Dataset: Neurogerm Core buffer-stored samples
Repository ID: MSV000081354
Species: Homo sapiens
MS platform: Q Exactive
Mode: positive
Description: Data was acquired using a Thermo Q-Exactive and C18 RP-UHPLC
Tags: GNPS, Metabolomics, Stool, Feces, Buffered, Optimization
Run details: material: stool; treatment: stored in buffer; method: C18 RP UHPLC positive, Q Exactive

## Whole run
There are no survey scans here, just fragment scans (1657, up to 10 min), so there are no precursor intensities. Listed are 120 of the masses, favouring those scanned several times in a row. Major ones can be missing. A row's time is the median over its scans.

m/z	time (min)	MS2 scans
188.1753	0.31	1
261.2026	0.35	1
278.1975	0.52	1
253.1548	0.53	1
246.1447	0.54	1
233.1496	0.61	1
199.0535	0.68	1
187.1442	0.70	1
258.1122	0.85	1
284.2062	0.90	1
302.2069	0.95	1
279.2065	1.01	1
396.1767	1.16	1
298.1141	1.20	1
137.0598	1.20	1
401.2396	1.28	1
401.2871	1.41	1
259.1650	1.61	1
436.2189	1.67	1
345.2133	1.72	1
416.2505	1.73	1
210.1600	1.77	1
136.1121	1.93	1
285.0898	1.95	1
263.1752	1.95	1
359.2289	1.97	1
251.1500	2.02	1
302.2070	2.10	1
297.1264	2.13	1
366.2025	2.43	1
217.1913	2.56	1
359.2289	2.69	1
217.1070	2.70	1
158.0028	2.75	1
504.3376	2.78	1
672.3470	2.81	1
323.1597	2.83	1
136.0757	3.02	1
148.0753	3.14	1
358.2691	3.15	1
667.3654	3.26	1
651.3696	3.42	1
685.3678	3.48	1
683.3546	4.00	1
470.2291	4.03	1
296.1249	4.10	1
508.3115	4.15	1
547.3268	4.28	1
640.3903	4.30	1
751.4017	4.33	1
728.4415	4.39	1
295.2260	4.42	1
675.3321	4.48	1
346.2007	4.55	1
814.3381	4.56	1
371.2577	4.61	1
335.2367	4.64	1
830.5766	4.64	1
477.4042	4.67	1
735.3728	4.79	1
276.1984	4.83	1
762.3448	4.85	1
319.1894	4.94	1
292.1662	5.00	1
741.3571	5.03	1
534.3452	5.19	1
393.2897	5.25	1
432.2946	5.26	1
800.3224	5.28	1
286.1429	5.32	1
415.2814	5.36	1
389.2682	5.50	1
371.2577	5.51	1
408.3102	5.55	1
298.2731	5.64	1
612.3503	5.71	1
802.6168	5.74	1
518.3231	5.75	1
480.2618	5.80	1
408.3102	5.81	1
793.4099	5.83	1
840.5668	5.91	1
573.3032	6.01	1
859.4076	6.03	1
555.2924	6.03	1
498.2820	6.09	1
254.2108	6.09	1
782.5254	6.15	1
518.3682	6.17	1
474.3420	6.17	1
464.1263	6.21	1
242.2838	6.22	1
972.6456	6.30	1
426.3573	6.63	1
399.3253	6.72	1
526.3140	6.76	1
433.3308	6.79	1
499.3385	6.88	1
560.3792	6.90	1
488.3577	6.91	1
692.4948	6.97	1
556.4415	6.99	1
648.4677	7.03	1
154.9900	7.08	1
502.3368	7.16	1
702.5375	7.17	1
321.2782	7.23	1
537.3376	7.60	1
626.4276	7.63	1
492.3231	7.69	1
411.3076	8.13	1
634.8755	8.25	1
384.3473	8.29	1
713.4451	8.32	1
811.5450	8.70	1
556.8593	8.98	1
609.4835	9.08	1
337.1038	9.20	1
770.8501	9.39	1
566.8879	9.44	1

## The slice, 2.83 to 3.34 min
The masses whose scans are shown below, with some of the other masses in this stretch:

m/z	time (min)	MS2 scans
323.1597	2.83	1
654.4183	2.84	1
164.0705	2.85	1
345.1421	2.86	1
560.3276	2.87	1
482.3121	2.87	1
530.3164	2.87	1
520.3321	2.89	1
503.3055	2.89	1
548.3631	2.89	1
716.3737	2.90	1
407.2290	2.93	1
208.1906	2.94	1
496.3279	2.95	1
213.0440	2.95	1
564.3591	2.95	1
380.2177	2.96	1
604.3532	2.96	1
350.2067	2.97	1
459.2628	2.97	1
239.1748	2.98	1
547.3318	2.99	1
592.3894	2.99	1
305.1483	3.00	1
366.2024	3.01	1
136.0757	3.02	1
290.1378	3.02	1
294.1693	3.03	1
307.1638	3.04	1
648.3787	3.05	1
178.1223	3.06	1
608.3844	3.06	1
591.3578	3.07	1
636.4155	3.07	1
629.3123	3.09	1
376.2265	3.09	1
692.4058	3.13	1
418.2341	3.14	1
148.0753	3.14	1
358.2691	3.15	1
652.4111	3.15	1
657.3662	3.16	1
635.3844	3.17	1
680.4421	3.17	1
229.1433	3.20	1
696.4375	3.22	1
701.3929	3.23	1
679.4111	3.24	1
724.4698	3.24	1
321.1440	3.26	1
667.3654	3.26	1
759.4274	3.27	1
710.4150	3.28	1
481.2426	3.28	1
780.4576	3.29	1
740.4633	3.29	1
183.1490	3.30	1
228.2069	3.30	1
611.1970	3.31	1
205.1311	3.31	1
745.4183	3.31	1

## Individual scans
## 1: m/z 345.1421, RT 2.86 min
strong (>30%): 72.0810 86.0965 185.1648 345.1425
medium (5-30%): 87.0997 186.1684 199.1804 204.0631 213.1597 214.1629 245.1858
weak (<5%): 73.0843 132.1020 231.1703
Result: Ion formula probably C14H17N8O3+. May be an in-source fragment.
Peak assignments: 72.0810 = C4H10N+; 86.0965 = C5H12N+; 204.0631 = C7H6N7O+; 345.1425 = C14H17N8O3+ precursor

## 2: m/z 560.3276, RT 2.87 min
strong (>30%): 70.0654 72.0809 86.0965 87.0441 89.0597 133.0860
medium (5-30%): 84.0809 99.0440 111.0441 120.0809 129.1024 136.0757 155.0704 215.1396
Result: Ion formula C24H50NO13+; adduct and structure open. This scan alone may not settle the call.
Peak assignments: 87.0441 = C4H7O2+; 89.0597 = C4H9O2+; 99.0440 = C5H7O2+; 111.0441 = C6H7O2+; 133.0860 = C6H13O3+; 155.0704 = C8H11O3+

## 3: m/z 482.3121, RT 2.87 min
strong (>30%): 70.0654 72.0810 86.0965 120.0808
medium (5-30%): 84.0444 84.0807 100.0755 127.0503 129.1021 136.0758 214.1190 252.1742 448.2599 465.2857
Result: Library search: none. Tentative formulas, best first: C27H40N5O3+ 0.51. If C27H40N5O3+: assigned ions: 465.2857 C27H37N4O3+, 252.1742 C18H22N+, 214.1190 C9H16N3O3+, 136.0758 C8H10NO+, 129.1021 C6H13N2O+, 127.0503 C5H7N2O2+, 120.0808 C8H10N+, 100.0755 C5H10NO+, 86.0965 C5H12N+, 84.0807 C5H10N+, 84.0444 C4H6NO+, 72.0810 C4H10N+, 70.0654 C4H8N+. Mass differences fit NH3 to 465.2857.

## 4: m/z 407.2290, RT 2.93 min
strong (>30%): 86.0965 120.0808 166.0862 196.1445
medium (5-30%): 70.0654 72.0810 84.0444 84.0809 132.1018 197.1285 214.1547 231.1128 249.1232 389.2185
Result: [M+H]+ of C20H30N4O5; a weak lead is Gln-Ile-Phe, CCC(C)C(NC(=O)C(N)CCC(N)=O)C(=O)NC(Cc1ccccc1)C(=O)O or something close to it. Class: Polypeptides.
Peak assignments: 70.0654 = C4H8N+; 72.0810 = C4H10N+; 84.0444 = C4H6NO+; 84.0809 = C5H10N+; 86.0965 = C5H12N+; 120.0808 = C8H10N+; 132.1018 = C6H14NO2+; 166.0862 = C9H12NO2+; 196.1445 = C10H18N3O+; 197.1285 = C10H17N2O2+; 214.1547 = C10H20N3O2+; 231.1128 = C13H15N2O2+; 249.1232 = C13H17N2O3+; 389.2185 = C20H29N4O4+ (H2O lost)
Chance of each structure for C20H30N4O5 [M+H]+: Gln-Ile-Phe, CCC(C)C(NC(=O)C(N)CCC(N)=O)C(=O)NC(Cc1ccccc1)C(=O)O (26%); Gln-Leu-Phe, CC(C)CC(NC(=O)C(N)CCC(N)=O)C(=O)NC(Cc1ccccc1)C(=O)O (8%); something else (66%)

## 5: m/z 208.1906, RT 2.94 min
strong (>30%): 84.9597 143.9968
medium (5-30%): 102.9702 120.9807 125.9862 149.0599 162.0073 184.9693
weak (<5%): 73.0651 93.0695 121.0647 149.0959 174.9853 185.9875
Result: Ion formula probably C10H26NO3+. This spectrum alone may not be enough to confirm it. Some main peaks are unassigned, so the spectrum may be mixed.

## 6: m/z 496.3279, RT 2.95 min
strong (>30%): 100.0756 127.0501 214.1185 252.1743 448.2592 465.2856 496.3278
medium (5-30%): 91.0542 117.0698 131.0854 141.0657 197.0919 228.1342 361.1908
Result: Tentatively CNC(=O)NC(CCN1CCOCC1)C(=O)NC(CCC(N)Cc1ccccc1)Cc1ccccc1 (C28H41N5O3, [M+H]+). Class: Carboxylic acids and derivatives.
Peak assignments: 91.0542 = C7H7+; 100.0756 = C5H10NO+; 117.0698 = C9H9+; 127.0501 = C5H7N2O2+; 131.0854 = C10H11+; 141.0657 = C6H9N2O2+; 197.0919 = C9H13N2O3+; 214.1185 = C9H16N3O3+; 228.1342 = C10H18N3O3+; 252.1743 = C18H22N+; 465.2856 = C27H37N4O3+ (CH5N lost); 496.3278 = C28H42N5O3+ precursor
Chance of each structure for C28H41N5O3 [M+H]+: CNC(=O)NC(CCN1CCOCC1)C(=O)NC(CCC(N)Cc1ccccc1)Cc1ccccc1 (62%); something else (38%)

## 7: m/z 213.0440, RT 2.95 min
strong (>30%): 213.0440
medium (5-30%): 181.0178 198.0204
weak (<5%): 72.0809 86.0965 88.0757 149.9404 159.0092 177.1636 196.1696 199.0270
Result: Likely iron adduct ion: FeC8H15NO2+.

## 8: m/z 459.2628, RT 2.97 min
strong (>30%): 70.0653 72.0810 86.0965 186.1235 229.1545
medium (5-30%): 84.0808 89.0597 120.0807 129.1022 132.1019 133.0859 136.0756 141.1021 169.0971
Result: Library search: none. Tentative formulas, best first: C21H39N4O5S+ 0.25; C29H35N2O3+ 0.13. Low-mass fragments fit 169.0971 C8H13N2O2+, 141.1021 C7H13N2O+, 136.0756 C8H10NO+, 133.0859 C6H13O3+, 132.1019 C6H14NO2+, 129.1022 C6H13N2O+, 120.0807 C8H10N+, 89.0597 C4H9O2+, 86.0965 C5H12N+, 84.0808 C5H10N+, 72.0810 C4H10N+, 70.0653 C4H8N+. Possible markers: 136.0756 (tyrosine immonium), 89.0597 (polyethylene glycol unit), 86.0965 (leucine or isoleucine immonium).

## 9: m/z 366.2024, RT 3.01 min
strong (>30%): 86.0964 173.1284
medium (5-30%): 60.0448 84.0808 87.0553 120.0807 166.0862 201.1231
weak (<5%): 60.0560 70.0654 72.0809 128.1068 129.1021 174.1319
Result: [M+H]+ of C18H27N3O5; a weak lead is Ser-Leu-Phe, CC(C)CC(NC(=O)C(N)CO)C(=O)NC(Cc1ccccc1)C(=O)O or something close to it. Class: Polypeptides.
Peak assignments: 60.0448 = C2H6NO+; 84.0808 = C5H10N+; 86.0964 = C5H12N+; 87.0553 = C3H7N2O+; 120.0807 = C8H10N+; 128.1068 = C7H14NO+; 129.1021 = C6H13N2O+; 166.0862 = C9H12NO2+; 173.1284 = C8H17N2O2+; 201.1231 = C9H17N2O3+
Chance of each structure for C18H27N3O5 [M+H]+: Ser-Leu-Phe, CC(C)CC(NC(=O)C(N)CO)C(=O)NC(Cc1ccccc1)C(=O)O (26%); Ser-Ile-Phe, CCC(C)C(NC(=O)C(N)CO)C(=O)NC(Cc1ccccc1)C(=O)O (7%); something else (67%)

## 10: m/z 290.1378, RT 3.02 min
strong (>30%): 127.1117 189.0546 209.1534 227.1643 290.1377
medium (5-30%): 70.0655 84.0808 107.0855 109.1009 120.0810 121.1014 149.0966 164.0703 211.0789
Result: Ion formula probably C16H20NO4+.
Peak assignments: 70.0655 = C4H8N+; 84.0808 = C5H10N+; 107.0855 = C8H11+; 109.1009 = C8H13+; 120.0810 = C8H10N+; 121.1014 = C9H13+; 127.1117 = C8H15O+; 149.0966 = C10H13O+; 164.0703 = C9H10NO2+; 189.0546 = C11H9O3+; 290.1377 = C16H20NO4+ precursor

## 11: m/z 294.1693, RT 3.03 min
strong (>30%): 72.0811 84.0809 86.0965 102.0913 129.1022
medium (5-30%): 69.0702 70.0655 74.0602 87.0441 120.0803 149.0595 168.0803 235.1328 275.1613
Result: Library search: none. Tentative formulas, best first: C16H24NO4+ 0.59. If C16H24NO4+: fragments: 235.1328 C14H19O3+, 149.0595 C9H9O2+, 120.0803 C8H10N+, 102.0913 C5H12NO+, 87.0441 C4H7O2+, 86.0965 C5H12N+, 84.0809 C5H10N+, 74.0602 C3H8NO+, 72.0811 C4H10N+, 70.0655 C4H8N+, 69.0702 C5H9+.

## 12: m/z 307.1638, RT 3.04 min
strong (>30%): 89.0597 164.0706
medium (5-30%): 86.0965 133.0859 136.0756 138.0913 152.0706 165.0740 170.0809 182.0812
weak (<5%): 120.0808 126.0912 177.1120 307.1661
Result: Ion formula probably C16H23N2O4+. This scan alone may not settle the call.
Peak assignments: 86.0965 = C5H12N+; 126.0912 = C7H12NO+; 136.0756 = C8H10NO+; 138.0913 = C8H12NO+; 152.0706 = C8H10NO2+; 164.0706 = C9H10NO2+; 170.0809 = C8H12NO3+; 182.0812 = C9H12NO3+; 307.1661 = C16H23N2O4+ precursor

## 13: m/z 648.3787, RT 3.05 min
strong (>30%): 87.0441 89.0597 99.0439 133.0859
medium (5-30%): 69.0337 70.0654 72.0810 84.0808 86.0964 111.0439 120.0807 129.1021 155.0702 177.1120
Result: Ion formula probably C28H58NO15+.
Peak assignments: 69.0337 = C4H5O+; 87.0441 = C4H7O2+; 89.0597 = C4H9O2+; 99.0439 = C5H7O2+; 111.0439 = C6H7O2+; 133.0859 = C6H13O3+; 155.0702 = C8H11O3+; 177.1120 = C8H17O4+

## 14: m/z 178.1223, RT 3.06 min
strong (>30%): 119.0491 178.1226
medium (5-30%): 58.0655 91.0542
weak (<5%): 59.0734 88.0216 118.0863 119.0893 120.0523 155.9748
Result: Ion formula C11H16NO+; adduct and structure open. Class: Benzene and substituted derivatives.
Peak assignments: 58.0655 = C3H8N+; 91.0542 = C7H7+ (C4H9NO lost); 119.0491 = C8H7O+ (C3H9N lost); 178.1226 = C11H16NO+ precursor
Chance of each structure for C11H16NO [M]+: (3-formylphenyl)methyl-trimethylazanium, C[N+](C)(C)Cc1cccc(C=O)c1 (34%); (2-formylphenyl)methyl-trimethylazanium, C[N+](C)(C)Cc1ccccc1C=O (27%); trimethyl(phenacyl)azanium, C[N+](C)(C)CC(=O)c1ccccc1 (16%); (4-formylphenyl)methyl-trimethylazanium, C[N+](C)(C)Cc1ccc(C=O)cc1 (4%); something else (19%)

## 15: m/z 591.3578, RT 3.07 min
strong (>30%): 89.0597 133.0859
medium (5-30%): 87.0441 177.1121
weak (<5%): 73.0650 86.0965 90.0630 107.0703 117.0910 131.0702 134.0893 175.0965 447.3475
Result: HO-PEG13-OH, C26H54O14, [M+H]+, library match (level 2). SMILES OCCOCCOCCOCCOCCOCCOCCOCCOCCOCCOCCOCCOCCO No standard was run, so an isomer is possible.
Peak assignments: 87.0441 = C4H7O2+; 89.0597 = C4H9O2+; 117.0910 = C6H13O2+; 131.0702 = C6H11O3+; 133.0859 = C6H13O3+; 175.0965 = C8H15O4+; 177.1121 = C8H17O4+

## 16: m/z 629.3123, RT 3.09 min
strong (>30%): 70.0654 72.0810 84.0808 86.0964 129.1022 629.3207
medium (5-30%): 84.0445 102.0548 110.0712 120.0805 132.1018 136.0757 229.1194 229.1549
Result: Appears at about the same time as scan 15, and the two masses fit one molecule, C26H54O14, as [M+H]+ there and [M+K]+ here. From this scan alone: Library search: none. No formula scored well. Low-mass fragments fit 136.0757 C8H10NO+, 132.1018 C6H14NO2+, 129.1022 C6H13N2O+, 120.0805 C8H10N+, 110.0712 C5H8N3+, 102.0548 C4H8NO2+, 86.0964 C5H12N+, 84.0808 C5H10N+, 84.0445 C4H6NO+, 72.0810 C4H10N+, 70.0654 C4H8N+. Possible markers: 136.0757 (tyrosine immonium), 120.0805 (phenylalanine immonium), 86.0964 (leucine or isoleucine immonium).

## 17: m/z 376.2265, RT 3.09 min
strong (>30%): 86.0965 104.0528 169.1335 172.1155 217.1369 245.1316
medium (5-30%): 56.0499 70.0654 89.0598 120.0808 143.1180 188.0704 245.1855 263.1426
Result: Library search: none. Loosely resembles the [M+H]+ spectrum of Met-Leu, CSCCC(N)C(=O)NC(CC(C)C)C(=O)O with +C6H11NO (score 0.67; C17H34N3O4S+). Tentative formulas, best first: C17H34N3O4S+ 0.45. Low-mass fragments fit 169.1335 C9H17N2O+, 143.1180 C7H15N2O+, 120.0808 C8H10N+, 89.0598 C4H9O2+, 86.0965 C5H12N+, 70.0654 C4H8N+, 56.0499 C3H6N+. Possible markers: 86.0965 (leucine or isoleucine immonium).

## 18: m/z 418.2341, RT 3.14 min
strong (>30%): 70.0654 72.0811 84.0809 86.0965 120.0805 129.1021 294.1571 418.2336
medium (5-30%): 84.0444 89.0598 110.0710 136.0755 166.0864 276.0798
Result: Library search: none. No formula scored well. Low-mass fragments fit 136.0755 C8H10NO+, 129.1021 C6H13N2O+, 120.0805 C8H10N+, 110.0710 C5H8N3+, 89.0598 C4H9O2+, 86.0965 C5H12N+, 84.0809 C5H10N+, 84.0444 C4H6NO+, 72.0811 C4H10N+, 70.0654 C4H8N+. Possible markers: 136.0755 (tyrosine immonium), 120.0805 (phenylalanine immonium), 89.0598 (polyethylene glycol unit).

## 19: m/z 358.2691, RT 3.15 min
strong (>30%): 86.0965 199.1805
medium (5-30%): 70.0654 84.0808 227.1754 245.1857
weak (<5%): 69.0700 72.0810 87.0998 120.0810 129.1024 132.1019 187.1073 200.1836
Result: Ion C18H36N3O4+, likely [M+H]+ of C18H35N3O4; structure open.
Peak assignments: 70.0654 = C4H8N+; 84.0808 = C5H10N+; 86.0965 = C5H12N+; 199.1805 = C11H23N2O+; 227.1754 = C12H23N2O2+; 245.1857 = C12H25N2O3+
Chance of each structure for C18H35N3O4 [M+H]+: Leu-leu-leu, CC(C)CC(N)C(=O)NC(CC(C)C)C(=O)NC(CC(C)C)C(=O)O (15%); Ile-Ile-Ile, CCC(C)C(N)C(=O)NC(C(=O)NC(C(=O)O)C(C)CC)C(C)CC (4%); something else (81%)

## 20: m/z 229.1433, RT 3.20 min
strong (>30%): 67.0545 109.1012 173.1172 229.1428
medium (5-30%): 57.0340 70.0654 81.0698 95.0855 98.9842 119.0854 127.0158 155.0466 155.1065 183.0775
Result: Ion C12H21O4+, likely [M+H]+ of C12H20O4; structure open.
Peak assignments: 57.0340 = C3H5O+; 67.0545 = C5H7+; 81.0698 = C6H9+; 95.0855 = C7H11+; 109.1012 = C8H13+; 119.0854 = C9H11+; 155.1065 = C9H15O2+ (C3H6O2 lost); 173.1172 = C9H17O3+ (C3H4O lost); 229.1428 = C12H21O4+ precursor

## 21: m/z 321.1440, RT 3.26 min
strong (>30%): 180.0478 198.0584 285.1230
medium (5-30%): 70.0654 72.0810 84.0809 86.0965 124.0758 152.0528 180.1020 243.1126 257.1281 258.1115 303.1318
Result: Ion formula probably C16H21N2O5+. This scan alone may not settle the call.
Peak assignments: 70.0654 = C4H8N+; 72.0810 = C4H10N+; 84.0809 = C5H10N+; 86.0965 = C5H12N+; 124.0758 = C7H10NO+; 180.1020 = C10H14NO2+; 243.1126 = C14H15N2O2+ (C2H6O3 lost); 257.1281 = C15H17N2O2+ (CH2O2 + H2O lost); 258.1115 = C15H16NO3+ (CH5NO2 lost); 285.1230 = C16H17N2O3+ (2 H2O lost)

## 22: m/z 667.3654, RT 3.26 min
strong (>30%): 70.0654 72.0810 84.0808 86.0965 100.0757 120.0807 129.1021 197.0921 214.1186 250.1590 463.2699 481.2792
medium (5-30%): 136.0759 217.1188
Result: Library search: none. Tentative formulas, best first: C31H51N6O10+ 0.10. Low-mass fragments fit 136.0759 C8H10NO+, 129.1021 C6H13N2O+, 120.0807 C8H10N+, 100.0757 C5H10NO+, 86.0965 C5H12N+, 84.0808 C5H10N+, 72.0810 C4H10N+, 70.0654 C4H8N+. Possible markers: 136.0759 (tyrosine immonium), 120.0807 (phenylalanine immonium), 86.0965 (leucine or isoleucine immonium).

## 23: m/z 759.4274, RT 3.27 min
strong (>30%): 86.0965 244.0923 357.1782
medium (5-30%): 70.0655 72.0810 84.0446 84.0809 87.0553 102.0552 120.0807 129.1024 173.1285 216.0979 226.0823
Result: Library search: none. No formula scored well. Low-mass fragments fit 173.1285 C8H17N2O2+, 129.1024 C6H13N2O+, 120.0807 C8H10N+, 102.0552 C4H8NO2+, 87.0553 C3H7N2O+, 86.0965 C5H12N+, 84.0809 C5H10N+, 84.0446 C4H6NO+, 72.0810 C4H10N+, 70.0655 C4H8N+. Possible markers: 86.0965 (leucine or isoleucine immonium), 84.0809 (lysine or pipecolate immonium), 70.0655 (proline immonium).

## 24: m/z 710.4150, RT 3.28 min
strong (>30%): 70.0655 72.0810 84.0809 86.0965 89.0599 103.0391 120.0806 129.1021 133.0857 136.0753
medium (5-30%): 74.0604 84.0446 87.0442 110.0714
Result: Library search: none. No formula scored well. Low-mass fragments fit 133.0857 C6H13O3+, 129.1021 C6H13N2O+, 120.0806 C8H10N+, 110.0714 C5H8N3+, 103.0391 C4H7O3+, 89.0599 C4H9O2+, 87.0442 C4H7O2+, 86.0965 C5H12N+, 84.0809 C5H10N+, 84.0446 C4H6NO+, 74.0604 C3H8NO+, 72.0810 C4H10N+, 70.0655 C4H8N+. Possible markers: 133.0857 (polyethylene glycol unit), 120.0806 (phenylalanine immonium), 110.0714 (histidine immonium).

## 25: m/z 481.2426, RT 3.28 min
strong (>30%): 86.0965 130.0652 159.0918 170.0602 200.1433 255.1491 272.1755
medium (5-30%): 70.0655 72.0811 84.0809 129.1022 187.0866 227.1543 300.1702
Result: [M+H]+ of C26H32N4O5; a weak lead is CCC(C)C(NC(=O)C(N)Cc1c[nH]c2ccccc12)C(=O)NC(Cc1ccc(O)cc1)C(=O)O or something close to it. Class: Polypeptides.
Peak assignments: 70.0655 = C4H8N+; 72.0811 = C4H10N+; 84.0809 = C5H10N+; 86.0965 = C5H12N+; 129.1022 = C6H13N2O+; 130.0652 = C9H8N+; 159.0918 = C10H11N2+; 170.0602 = C11H8NO+; 187.0866 = C11H11N2O+; 200.1433 = C14H18N+; 227.1543 = C15H19N2+; 255.1491 = C16H19N2O+; 272.1755 = C16H22N3O+; 300.1702 = C17H22N3O2+
Chance of each structure for C26H32N4O5 [M+H]+: CCC(C)C(NC(=O)C(N)Cc1c[nH]c2ccccc12)C(=O)NC(Cc1ccc(O)cc1)C(=O)O (40%); CC(C)CC(NC(=O)C(N)Cc1c[nH]c2ccccc12)C(=O)NC(Cc1ccc(O)cc1)C(=O)O (10%); something else (50%)

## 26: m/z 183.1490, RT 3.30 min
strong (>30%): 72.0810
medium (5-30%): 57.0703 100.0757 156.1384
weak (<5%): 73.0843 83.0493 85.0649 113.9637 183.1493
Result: Ion formula C10H19N2O+; adduct and structure open.
Peak assignments: 57.0703 = C4H9+; 72.0810 = C4H10N+; 100.0757 = C5H10NO+ (C5H9N lost); 156.1384 = C9H18NO+ (HCN lost); 183.1493 = C10H19N2O+ precursor

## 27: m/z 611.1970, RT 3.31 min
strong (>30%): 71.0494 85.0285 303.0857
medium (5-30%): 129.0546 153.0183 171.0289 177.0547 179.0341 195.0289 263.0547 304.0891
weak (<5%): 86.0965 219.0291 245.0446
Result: Putatively Hesperidin (C28H34O15, [M+H]+): COc1ccc(C2CC(=O)c3c(O)cc(OC4OC(COC5OC(C)C(O)C(O)C5O)C(O)C(O)C4O)cc3O2)cc1O Could also be Neohesperidin (COc1ccc(C2CC(=O)c3c(O)cc(OC4OC(CO)C(O)C(O)C4OC4OC(C)C(O)C(O)C4O)cc3O2)cc1O).
Peak assignments: 71.0494 = C4H7O+; 85.0285 = C4H5O2+; 129.0546 = C6H9O3+; 153.0183 = C7H5O4+; 171.0289 = C7H7O5+; 177.0547 = C10H9O3+; 179.0341 = C9H7O4+; 195.0289 = C9H7O5+; 219.0291 = C11H7O5+; 245.0446 = C13H9O5+; 263.0547 = C13H11O6+; 303.0857 = C16H15O6+

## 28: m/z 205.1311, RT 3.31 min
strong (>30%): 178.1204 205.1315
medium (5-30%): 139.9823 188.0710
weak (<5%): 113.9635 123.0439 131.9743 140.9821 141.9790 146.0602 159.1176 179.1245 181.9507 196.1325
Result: Ion formula C10H18N2NaO+; adduct and structure open.
Peak assignments: 178.1204 = C9H17NNaO+ (HCN lost); 205.1315 = C10H18N2NaO+ precursor

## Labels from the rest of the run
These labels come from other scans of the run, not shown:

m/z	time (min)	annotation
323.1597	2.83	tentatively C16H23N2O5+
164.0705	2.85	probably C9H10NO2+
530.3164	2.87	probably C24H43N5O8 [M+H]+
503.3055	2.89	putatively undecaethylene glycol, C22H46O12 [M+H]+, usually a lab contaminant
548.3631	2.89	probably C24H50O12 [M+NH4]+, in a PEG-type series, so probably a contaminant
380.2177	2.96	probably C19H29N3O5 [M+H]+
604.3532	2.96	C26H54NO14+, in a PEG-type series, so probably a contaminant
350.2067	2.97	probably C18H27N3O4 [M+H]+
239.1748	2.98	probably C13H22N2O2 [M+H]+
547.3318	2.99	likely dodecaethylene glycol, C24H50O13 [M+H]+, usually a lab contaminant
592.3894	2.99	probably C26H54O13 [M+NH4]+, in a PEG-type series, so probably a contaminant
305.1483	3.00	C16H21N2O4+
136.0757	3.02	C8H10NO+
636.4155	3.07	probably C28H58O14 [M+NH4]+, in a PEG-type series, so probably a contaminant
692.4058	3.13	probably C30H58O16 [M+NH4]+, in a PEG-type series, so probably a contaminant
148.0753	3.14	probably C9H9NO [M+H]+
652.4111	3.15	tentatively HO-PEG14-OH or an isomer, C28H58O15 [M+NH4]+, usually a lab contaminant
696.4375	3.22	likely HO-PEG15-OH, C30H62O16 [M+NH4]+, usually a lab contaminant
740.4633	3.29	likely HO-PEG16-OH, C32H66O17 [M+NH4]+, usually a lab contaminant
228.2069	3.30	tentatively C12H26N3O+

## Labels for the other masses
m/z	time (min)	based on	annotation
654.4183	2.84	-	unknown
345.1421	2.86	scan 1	tentatively C14H17N8O3+
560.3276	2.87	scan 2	probably C24H50NO13+, in a PEG-type series, so probably a contaminant
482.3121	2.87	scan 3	unknown
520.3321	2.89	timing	probably [M+NH4]+ of the molecule that gives 503.3055 (putatively undecaethylene glycol), usually a lab contaminant
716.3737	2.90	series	probably a PEG-type polymer or detergent, one of a series with steps of C2H4O
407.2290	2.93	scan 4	tentatively Gln-Ile-Phe or an isomer, C20H30N4O5 [M+H]+
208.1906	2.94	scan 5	tentatively C10H26NO3+ (the spectrum may be mixed)
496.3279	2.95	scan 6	tentatively CNC(=O)NC(CCN1CCOCC1)C(=O)NC(CCC(N)Cc1ccccc1)Cc1ccccc1, C28H41N5O3 [M+H]+
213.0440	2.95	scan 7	probably an iron adduct ion
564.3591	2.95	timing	probably [M+NH4]+ of the molecule that gives 547.3318 (likely dodecaethylene glycol), usually a lab contaminant
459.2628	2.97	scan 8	unknown
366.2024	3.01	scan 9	tentatively Ser-Leu-Phe or an isomer, C18H27N3O5 [M+H]+
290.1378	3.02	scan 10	tentatively C16H20NO4+
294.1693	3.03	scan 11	unknown
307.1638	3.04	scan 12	tentatively C16H23N2O4+
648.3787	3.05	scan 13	tentatively C28H58NO15+, in a PEG-type series, so probably a contaminant
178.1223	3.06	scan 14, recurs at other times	C11H16NO+ (perhaps background, or a peak's tail)
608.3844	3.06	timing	probably [M+NH4]+ of the molecule that gives 591.3578 (putatively HO-PEG13-OH), usually a lab contaminant
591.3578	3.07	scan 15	putatively HO-PEG13-OH, C26H54O14 [M+H]+, usually a lab contaminant
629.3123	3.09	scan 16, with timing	probably [M+K]+ of the molecule that gives 591.3578 (putatively HO-PEG13-OH), usually a lab contaminant
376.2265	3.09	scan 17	unknown
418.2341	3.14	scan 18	unknown
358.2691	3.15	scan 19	probably C18H35N3O4 [M+H]+
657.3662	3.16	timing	probably [M+Na]+ of the molecule that gives 652.4111 (tentatively HO-PEG14-OH or an isomer), usually a lab contaminant
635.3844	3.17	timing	probably [M+H]+ of the molecule that gives 652.4111 (tentatively HO-PEG14-OH or an isomer), usually a lab contaminant
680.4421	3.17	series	probably a PEG-type polymer or detergent, one of a series with steps of C2H4O
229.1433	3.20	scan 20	probably C12H20O4 [M+H]+
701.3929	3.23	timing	probably [M+Na]+ of the molecule that gives 696.4375 (likely HO-PEG15-OH), usually a lab contaminant
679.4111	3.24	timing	probably [M+H]+ of the molecule that gives 696.4375 (likely HO-PEG15-OH), usually a lab contaminant
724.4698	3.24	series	probably a PEG-type polymer or detergent, one of a series with steps of C2H4O
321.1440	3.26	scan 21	tentatively C16H21N2O5+
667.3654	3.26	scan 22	unknown
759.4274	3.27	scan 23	unknown
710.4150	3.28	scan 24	unknown
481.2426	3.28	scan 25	tentatively CCC(C)C(NC(=O)C(N)Cc1c[nH]c2ccccc12)C(=O)NC(Cc1ccc(O)cc1)C(=O)O or an isomer, C26H32N4O5 [M+H]+
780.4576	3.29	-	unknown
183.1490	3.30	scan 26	C10H19N2O+
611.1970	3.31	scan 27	putatively Hesperidin or an isomer, C28H34O15 [M+H]+
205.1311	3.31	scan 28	C10H18N2NaO+
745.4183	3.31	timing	probably [M+Na]+ of the molecule that gives 740.4633 (likely HO-PEG16-OH), usually a lab contaminant

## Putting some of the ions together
- At 2.89 min, 2 masses probably come from one molecule, putatively undecaethylene glycol (C22H46O12), usually a lab contaminant: 503.3055 [M+H]+ and 520.3321 [M+NH4]+.
- At 2.99 min, 2 masses probably come from one molecule, likely dodecaethylene glycol (C24H50O13), usually a lab contaminant: 547.3318 [M+H]+ and 564.3591 [M+NH4]+.
- At 3.07 min, 3 masses probably come from one molecule, putatively HO-PEG13-OH (C26H54O14), usually a lab contaminant: 591.3578 [M+H]+, 608.3844 [M+NH4]+ and 629.3123 [M+K]+.
- At 3.15 min, 3 masses probably come from one molecule, tentatively HO-PEG14-OH or an isomer (C28H58O15), usually a lab contaminant: 652.4111 [M+NH4]+, 635.3844 [M+H]+ and 657.3662 [M+Na]+.
- At 3.22 min, 3 masses probably come from one molecule, likely HO-PEG15-OH (C30H62O16), usually a lab contaminant: 696.4375 [M+NH4]+, 679.4111 [M+H]+ and 701.3929 [M+Na]+.
- At 3.29 min, 2 masses probably come from one molecule, likely HO-PEG16-OH (C32H66O17), usually a lab contaminant: 740.4633 [M+NH4]+ and 745.4183 [M+Na]+.